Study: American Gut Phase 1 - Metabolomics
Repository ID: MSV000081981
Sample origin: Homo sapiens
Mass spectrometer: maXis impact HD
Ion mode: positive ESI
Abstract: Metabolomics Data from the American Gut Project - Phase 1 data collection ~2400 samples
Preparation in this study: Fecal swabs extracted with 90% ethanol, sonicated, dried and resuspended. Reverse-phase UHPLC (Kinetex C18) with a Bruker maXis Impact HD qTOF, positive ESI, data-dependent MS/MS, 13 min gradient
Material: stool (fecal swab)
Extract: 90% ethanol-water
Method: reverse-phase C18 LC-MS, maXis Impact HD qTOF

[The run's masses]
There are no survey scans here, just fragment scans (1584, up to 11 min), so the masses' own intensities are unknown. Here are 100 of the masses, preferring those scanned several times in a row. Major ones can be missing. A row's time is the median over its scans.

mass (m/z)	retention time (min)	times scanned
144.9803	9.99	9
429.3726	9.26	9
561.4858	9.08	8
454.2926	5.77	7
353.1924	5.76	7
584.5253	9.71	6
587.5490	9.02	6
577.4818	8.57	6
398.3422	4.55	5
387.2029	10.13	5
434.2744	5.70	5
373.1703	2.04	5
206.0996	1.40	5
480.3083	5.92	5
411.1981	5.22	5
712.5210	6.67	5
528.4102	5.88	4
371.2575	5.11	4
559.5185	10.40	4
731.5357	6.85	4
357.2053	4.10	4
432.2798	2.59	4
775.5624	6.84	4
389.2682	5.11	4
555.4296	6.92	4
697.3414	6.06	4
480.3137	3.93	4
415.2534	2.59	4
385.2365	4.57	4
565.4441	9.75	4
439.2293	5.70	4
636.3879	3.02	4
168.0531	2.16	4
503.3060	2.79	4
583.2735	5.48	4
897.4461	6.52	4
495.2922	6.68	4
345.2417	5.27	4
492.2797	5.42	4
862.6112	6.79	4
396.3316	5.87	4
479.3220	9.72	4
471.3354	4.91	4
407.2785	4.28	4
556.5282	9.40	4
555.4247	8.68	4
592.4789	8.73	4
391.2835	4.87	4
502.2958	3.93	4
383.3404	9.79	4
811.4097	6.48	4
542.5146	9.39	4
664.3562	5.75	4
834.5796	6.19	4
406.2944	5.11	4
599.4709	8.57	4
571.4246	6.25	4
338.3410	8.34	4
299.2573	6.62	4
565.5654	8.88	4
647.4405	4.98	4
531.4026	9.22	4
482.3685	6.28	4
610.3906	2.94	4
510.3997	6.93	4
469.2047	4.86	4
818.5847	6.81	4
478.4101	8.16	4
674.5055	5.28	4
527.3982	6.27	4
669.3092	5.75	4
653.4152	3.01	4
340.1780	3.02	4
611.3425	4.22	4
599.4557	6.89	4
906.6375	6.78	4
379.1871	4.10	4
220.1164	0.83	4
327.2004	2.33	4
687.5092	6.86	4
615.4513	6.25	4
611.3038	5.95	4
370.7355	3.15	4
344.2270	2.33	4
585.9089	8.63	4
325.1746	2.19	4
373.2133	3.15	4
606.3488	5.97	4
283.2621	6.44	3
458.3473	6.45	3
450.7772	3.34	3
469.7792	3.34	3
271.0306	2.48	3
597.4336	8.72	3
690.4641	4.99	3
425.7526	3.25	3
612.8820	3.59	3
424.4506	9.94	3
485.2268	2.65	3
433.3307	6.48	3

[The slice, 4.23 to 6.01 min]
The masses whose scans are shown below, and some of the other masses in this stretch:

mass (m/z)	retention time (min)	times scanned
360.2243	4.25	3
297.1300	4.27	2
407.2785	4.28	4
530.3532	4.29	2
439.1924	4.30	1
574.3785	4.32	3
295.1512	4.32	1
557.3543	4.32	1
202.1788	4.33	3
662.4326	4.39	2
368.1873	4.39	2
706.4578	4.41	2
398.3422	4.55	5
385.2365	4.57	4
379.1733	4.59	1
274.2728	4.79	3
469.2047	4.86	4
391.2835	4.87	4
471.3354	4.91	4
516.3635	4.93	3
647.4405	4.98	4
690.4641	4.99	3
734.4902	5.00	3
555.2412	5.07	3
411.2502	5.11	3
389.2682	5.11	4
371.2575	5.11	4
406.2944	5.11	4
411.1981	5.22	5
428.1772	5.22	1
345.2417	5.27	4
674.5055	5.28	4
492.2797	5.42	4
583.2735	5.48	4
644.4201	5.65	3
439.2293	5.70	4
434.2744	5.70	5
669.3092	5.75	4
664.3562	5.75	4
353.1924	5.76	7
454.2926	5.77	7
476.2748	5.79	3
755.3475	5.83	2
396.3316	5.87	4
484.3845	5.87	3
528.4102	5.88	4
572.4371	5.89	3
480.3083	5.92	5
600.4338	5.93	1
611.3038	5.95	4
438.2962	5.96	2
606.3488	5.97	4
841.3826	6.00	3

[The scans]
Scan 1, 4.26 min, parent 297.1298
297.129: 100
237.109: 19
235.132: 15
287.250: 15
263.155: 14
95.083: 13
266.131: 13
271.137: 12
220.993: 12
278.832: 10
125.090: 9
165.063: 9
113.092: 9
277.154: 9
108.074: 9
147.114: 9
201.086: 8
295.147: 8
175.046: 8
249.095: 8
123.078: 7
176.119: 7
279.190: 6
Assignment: Best ion formula, uncertain: C13H22NaO6+. This scan alone may not settle the call.

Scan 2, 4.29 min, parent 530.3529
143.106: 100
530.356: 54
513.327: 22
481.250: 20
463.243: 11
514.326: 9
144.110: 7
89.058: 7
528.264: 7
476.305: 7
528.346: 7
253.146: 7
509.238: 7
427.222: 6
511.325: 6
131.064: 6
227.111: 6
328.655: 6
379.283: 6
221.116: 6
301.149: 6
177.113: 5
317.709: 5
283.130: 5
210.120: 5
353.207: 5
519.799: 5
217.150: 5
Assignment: Tentatively CCCCCC(=O)OCCOCCOCCOCCOCCOCCOCCOCCOCCO (C24H48O11, [M+NH4]+). This scan alone may not settle the call. (p = 0.65).
Peak formulas, by exact mass: 143.106 = C8H15O2+ | 177.113 = C8H17O4+ | 221.116 = C13H17O3+ | 227.111 = C8H19O7+ | 301.149 = C11H25O9+ | 379.283 = C23H39O4+ | 513.327 = C24H49O11+ | 530.356 = precursor
Possible structures for C24H48O11 [M+NH4]+ (probability): CCCCCC(=O)OCCOCCOCCOCCOCCOCCOCCOCCOCCO: 0.65 | something else: 0.35

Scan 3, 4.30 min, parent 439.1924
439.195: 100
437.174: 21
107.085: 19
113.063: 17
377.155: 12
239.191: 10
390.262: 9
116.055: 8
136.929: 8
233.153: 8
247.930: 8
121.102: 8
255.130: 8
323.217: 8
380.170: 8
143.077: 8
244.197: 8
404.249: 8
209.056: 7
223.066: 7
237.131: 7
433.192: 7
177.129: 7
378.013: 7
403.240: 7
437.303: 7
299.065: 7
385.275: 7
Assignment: Best ion formula, uncertain: C20H32NaO9+. This scan alone may not settle the call.

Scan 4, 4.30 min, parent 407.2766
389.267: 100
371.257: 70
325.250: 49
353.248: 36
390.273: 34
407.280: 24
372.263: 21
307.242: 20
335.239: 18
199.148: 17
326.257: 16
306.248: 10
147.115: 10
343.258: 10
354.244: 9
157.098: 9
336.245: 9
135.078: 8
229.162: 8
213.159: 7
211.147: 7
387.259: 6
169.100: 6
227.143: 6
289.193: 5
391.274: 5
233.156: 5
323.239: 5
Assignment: [M+H]+ of C24H38O5; probably 3-alpha-7-beta-12-keto, CC(CCC(=O)O)C1CCC2C3C(O)CC4CC(O)CCC4(C)C3CC(=O)C12C or a near isomer. (p = 0.76).
Peak formulas, by exact mass: 199.148 = C15H19+ | 211.147 = C16H19+ | 289.193 = C22H25+ | 307.242 = C23H31+ | 325.250 = C23H33O+ | 353.248 = C24H33O2+ | 371.257 = C24H35O3+ | 389.267 = C24H37O4+ | 407.280 = precursor
Possible structures for C24H38O5 [M+H]+ (probability): 3-alpha-7-beta-12-keto, CC(CCC(=O)O)C1CCC2C3C(O)CC4CC(O)CCC4(C)C3CC(=O)C12C: 0.24 | CC(CCC(=O)O)C1CCC2C3C(=O)CC4CC(O)CCC4(C)C3C(O)CC12C: 0.09 | 3alpha,12beta-Dihydroxy-11-oxo-5beta-cholan-24-oic Acid, CC(CCC(=O)O)C1CCC2C3CCC4CC(O)CCC4(C)C3C(=O)C(O)C12C: 0.08 | CC(CCC(=O)O)C1CC(=O)C2C3CCC4CC(O)CCC4(C)C3CC(O)C12C: 0.03 | something else: 0.56

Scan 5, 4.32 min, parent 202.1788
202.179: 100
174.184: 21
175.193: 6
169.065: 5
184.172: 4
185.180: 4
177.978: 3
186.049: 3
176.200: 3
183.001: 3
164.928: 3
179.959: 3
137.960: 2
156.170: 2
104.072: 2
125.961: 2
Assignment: The ion is C11H24NO2+. This scan alone may not settle the call.

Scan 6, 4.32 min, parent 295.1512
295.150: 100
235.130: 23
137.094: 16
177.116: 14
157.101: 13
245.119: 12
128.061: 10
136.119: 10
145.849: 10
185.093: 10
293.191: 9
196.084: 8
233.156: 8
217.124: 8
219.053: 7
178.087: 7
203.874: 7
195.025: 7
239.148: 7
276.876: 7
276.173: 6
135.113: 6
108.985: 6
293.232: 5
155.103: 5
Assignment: Best ion formula, uncertain: C14H24NaO5+.

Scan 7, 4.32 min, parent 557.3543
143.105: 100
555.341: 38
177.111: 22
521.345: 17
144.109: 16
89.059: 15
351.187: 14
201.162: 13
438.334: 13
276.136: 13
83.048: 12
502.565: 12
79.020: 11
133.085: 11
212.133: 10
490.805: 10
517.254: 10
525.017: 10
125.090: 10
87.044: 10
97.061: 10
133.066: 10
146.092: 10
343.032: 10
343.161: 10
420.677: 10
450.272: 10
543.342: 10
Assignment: The ion is C26H53O12+. This scan alone may not settle the call. Much of the strong signal is not assigned to this ion.

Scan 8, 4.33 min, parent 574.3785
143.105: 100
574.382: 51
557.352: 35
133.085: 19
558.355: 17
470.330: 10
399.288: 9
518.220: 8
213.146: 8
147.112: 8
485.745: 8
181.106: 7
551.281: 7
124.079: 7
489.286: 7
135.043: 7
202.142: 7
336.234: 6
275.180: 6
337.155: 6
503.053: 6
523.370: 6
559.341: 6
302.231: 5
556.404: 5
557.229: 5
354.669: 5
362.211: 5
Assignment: Best ion formula, uncertain: C26H56NO12+.

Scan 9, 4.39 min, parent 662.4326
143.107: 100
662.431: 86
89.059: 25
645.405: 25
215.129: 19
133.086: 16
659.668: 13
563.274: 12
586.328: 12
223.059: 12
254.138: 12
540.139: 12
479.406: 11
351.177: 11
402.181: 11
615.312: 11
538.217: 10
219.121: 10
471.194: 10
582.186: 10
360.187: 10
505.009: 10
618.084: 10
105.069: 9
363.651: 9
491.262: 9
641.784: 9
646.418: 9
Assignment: Best ion formula, uncertain: C30H64NO14+. (p = 0.58).
Peak formulas, by exact mass: 89.059 = C4H9O2+ | 105.069 = C8H9+ | 133.086 = C6H13O3+ | 143.107 = C8H15O2+ | 215.129 = C14H17NO+• | 219.121 = C10H19O5+ | 223.059 = C11H11O5+ | 254.138 = C13H20NO4+ | 351.177 = C19H27O6+ | 360.187 = C13H30NO10+ | 645.405 = C30H61O14+ | 662.431 = precursor

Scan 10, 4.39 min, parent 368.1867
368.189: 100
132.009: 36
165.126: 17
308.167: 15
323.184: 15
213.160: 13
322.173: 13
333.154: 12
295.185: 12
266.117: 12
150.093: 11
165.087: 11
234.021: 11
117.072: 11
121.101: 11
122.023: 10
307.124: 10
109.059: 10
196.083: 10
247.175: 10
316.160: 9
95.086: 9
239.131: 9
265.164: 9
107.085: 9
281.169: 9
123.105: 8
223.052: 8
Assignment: Best ion formula, uncertain: C19H30NO4S+. This scan alone may not settle the call.

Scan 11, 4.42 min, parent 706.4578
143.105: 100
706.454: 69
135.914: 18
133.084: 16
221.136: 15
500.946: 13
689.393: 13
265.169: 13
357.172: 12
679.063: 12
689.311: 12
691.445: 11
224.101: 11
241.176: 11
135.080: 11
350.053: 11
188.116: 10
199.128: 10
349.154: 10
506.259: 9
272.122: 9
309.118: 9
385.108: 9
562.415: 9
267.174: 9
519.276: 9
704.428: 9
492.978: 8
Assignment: Best ion formula, uncertain: C32H68NO15+. This scan alone may not settle the call.

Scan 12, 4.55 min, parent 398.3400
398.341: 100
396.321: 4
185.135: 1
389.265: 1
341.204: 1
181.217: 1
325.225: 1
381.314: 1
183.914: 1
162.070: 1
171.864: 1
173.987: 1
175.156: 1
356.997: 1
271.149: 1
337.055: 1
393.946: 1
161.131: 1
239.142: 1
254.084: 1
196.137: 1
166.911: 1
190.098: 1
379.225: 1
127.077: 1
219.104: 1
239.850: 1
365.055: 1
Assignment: The ion is C27H44NO+. This scan alone may not settle the call.

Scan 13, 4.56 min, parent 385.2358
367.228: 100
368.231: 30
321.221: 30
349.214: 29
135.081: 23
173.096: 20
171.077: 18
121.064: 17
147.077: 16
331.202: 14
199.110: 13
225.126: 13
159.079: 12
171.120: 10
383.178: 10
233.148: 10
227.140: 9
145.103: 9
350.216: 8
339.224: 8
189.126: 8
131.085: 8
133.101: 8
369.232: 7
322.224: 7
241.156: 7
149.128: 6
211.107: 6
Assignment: C24H33O4+; most likely C24H32O4 as [M+H]+. No structure assigned. (p = 0.77).
Peak formulas, by exact mass: 121.064 = C8H9O+ | 131.085 = C10H11+ | 133.101 = C10H13+ | 135.081 = C9H11O+ | 159.079 = C11H11O+ | 173.096 = C12H13O+ | 189.126 = C13H17O+ | 225.126 = C16H17O+ | 321.221 = C23H29O+ | 349.214 = C24H29O2+ | 367.228 = C24H31O3+

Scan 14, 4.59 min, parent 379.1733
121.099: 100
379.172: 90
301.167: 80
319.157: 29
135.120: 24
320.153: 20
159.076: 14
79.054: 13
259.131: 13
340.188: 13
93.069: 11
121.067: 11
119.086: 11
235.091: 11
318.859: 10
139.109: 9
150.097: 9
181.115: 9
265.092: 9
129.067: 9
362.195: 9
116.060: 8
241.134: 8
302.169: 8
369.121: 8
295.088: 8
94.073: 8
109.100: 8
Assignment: Best ion formula, uncertain: C18H28NaO7+. This scan alone may not settle the call.

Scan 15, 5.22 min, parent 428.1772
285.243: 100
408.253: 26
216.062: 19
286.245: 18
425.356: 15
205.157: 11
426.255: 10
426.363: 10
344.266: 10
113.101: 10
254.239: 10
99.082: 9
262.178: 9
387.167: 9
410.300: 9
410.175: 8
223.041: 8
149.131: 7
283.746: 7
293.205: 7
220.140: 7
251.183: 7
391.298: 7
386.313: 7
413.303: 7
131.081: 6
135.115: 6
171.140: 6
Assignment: By mass alone: 131.081 C5H11N2O2+. Formula: undetermined. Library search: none.

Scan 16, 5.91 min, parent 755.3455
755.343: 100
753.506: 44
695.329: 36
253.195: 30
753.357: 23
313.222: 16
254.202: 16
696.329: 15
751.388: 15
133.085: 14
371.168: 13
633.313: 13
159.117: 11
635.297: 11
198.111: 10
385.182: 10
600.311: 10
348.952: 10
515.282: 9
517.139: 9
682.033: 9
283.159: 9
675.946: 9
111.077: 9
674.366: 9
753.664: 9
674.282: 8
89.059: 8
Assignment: Best ion formula, uncertain: C35H56NaO16+. This spectrum alone may not be enough to confirm it.

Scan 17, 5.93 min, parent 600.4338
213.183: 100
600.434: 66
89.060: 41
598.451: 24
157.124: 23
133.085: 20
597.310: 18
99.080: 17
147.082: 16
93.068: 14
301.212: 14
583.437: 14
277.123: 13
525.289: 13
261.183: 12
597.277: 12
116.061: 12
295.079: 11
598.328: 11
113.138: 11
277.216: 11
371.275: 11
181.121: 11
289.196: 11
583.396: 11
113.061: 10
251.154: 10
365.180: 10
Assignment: The ion is C29H62NO11+. This scan alone may not settle the call.

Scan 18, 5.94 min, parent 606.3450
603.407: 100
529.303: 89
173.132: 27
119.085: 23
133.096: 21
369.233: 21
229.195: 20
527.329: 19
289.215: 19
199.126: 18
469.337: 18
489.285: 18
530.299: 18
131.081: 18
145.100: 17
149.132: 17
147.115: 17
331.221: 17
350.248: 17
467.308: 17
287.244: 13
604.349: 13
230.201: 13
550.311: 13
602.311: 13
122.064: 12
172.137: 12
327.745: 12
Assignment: Best ion formula, uncertain: C29H52NO12+. This scan alone may not settle the call.

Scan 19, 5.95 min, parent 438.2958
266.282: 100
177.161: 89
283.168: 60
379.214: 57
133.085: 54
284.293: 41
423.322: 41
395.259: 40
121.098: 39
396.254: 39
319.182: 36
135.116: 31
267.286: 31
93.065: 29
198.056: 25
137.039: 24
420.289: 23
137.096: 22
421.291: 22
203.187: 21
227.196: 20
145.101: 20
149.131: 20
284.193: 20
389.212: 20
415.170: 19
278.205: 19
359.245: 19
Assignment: By mass alone: 145.101 C11H13+, 135.116 C10H15+. Formula: undetermined. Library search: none.

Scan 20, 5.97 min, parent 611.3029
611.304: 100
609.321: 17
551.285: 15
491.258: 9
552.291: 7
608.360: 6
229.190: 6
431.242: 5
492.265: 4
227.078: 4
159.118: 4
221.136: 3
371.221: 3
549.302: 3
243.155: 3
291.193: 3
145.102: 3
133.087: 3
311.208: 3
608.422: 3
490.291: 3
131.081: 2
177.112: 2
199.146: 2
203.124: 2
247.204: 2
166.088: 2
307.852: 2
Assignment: Best ion formula, uncertain: C29H48NaO12+. This scan alone may not settle the call.

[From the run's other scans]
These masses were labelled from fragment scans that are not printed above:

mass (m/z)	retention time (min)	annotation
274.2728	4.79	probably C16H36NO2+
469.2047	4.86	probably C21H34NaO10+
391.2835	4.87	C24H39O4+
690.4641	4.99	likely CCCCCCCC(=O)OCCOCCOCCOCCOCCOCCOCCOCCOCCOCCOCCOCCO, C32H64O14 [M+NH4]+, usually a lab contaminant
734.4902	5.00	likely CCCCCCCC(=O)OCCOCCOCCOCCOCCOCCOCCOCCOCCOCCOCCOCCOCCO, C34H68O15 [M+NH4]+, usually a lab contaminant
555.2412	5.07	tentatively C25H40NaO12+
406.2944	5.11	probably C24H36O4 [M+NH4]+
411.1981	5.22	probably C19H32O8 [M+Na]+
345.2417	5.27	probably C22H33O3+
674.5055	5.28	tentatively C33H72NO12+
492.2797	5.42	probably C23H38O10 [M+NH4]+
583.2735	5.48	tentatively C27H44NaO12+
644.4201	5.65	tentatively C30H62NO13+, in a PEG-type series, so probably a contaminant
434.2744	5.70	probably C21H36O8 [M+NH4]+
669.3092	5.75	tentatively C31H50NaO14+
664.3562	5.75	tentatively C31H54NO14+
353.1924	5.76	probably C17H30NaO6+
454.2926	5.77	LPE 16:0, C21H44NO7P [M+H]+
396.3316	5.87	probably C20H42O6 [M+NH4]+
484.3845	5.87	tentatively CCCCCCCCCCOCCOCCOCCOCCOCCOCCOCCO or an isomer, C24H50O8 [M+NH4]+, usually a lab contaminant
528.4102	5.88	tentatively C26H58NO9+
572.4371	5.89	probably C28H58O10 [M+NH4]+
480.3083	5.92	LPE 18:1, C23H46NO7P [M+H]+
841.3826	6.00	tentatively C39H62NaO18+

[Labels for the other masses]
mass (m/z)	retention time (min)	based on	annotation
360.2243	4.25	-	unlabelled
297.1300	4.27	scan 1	tentatively C13H22NaO6+
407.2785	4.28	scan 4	likely 3-alpha-7-beta-12-keto or an isomer, C24H38O5 [M+H]+
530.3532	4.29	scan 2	tentatively CCCCCC(=O)OCCOCCOCCOCCOCCOCCOCCOCCOCCO, C24H48O11 [M+NH4]+, usually a lab contaminant
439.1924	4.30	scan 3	tentatively C20H32NaO9+
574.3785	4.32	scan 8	tentatively C26H56NO12+, in a PEG-type series, so probably a contaminant
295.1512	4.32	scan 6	tentatively C14H24NaO5+
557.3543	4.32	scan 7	probably C26H53O12+ (the spectrum may be mixed)
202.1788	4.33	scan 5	probably C11H24NO2+
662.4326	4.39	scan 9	tentatively C30H64NO14+
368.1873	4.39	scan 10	tentatively C19H30NO4S+
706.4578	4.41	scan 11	tentatively C32H68NO15+
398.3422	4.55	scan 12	probably C27H44NO+
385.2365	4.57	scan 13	probably C24H32O4 [M+H]+
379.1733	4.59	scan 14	tentatively C18H28NaO7+
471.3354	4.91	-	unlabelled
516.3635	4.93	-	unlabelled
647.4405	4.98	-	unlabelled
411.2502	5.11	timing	probably [M+Na]+ of the molecule that gives 406.2944 (C24H36O4)
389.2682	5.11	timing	probably [M+H]+ of the molecule that gives 406.2944 (C24H36O4)
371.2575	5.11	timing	probably [M+H-H2O]+ of the molecule that gives 406.2944 (C24H36O4)
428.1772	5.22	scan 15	unlabelled
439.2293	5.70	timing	probably [M+Na]+ of the molecule that gives 434.2744 (C21H36O8)
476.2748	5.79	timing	probably [M+Na]+ of the molecule that gives 454.2926 (LPE 16:0)
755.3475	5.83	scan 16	tentatively C35H56NaO16+
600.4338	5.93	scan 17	probably C29H62NO11+
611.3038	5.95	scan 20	tentatively C29H48NaO12+
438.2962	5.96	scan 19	unlabelled
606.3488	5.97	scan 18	tentatively C29H52NO12+

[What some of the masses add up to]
- At 5.11 min, 4 masses probably come from one molecule, C24H36O4: 406.2944 [M+NH4]+, 389.2682 [M+H]+, 411.2502 [M+Na]+ and 371.2575 [M+H-H2O]+.
- At 5.70 min, 2 masses probably come from one molecule, C21H36O8: 434.2744 [M+NH4]+ and 439.2293 [M+Na]+.
- At 5.77 min, 2 masses probably come from one molecule, LPE 16:0 (C21H44NO7P): 454.2926 [M+H]+ and 476.2748 [M+Na]+.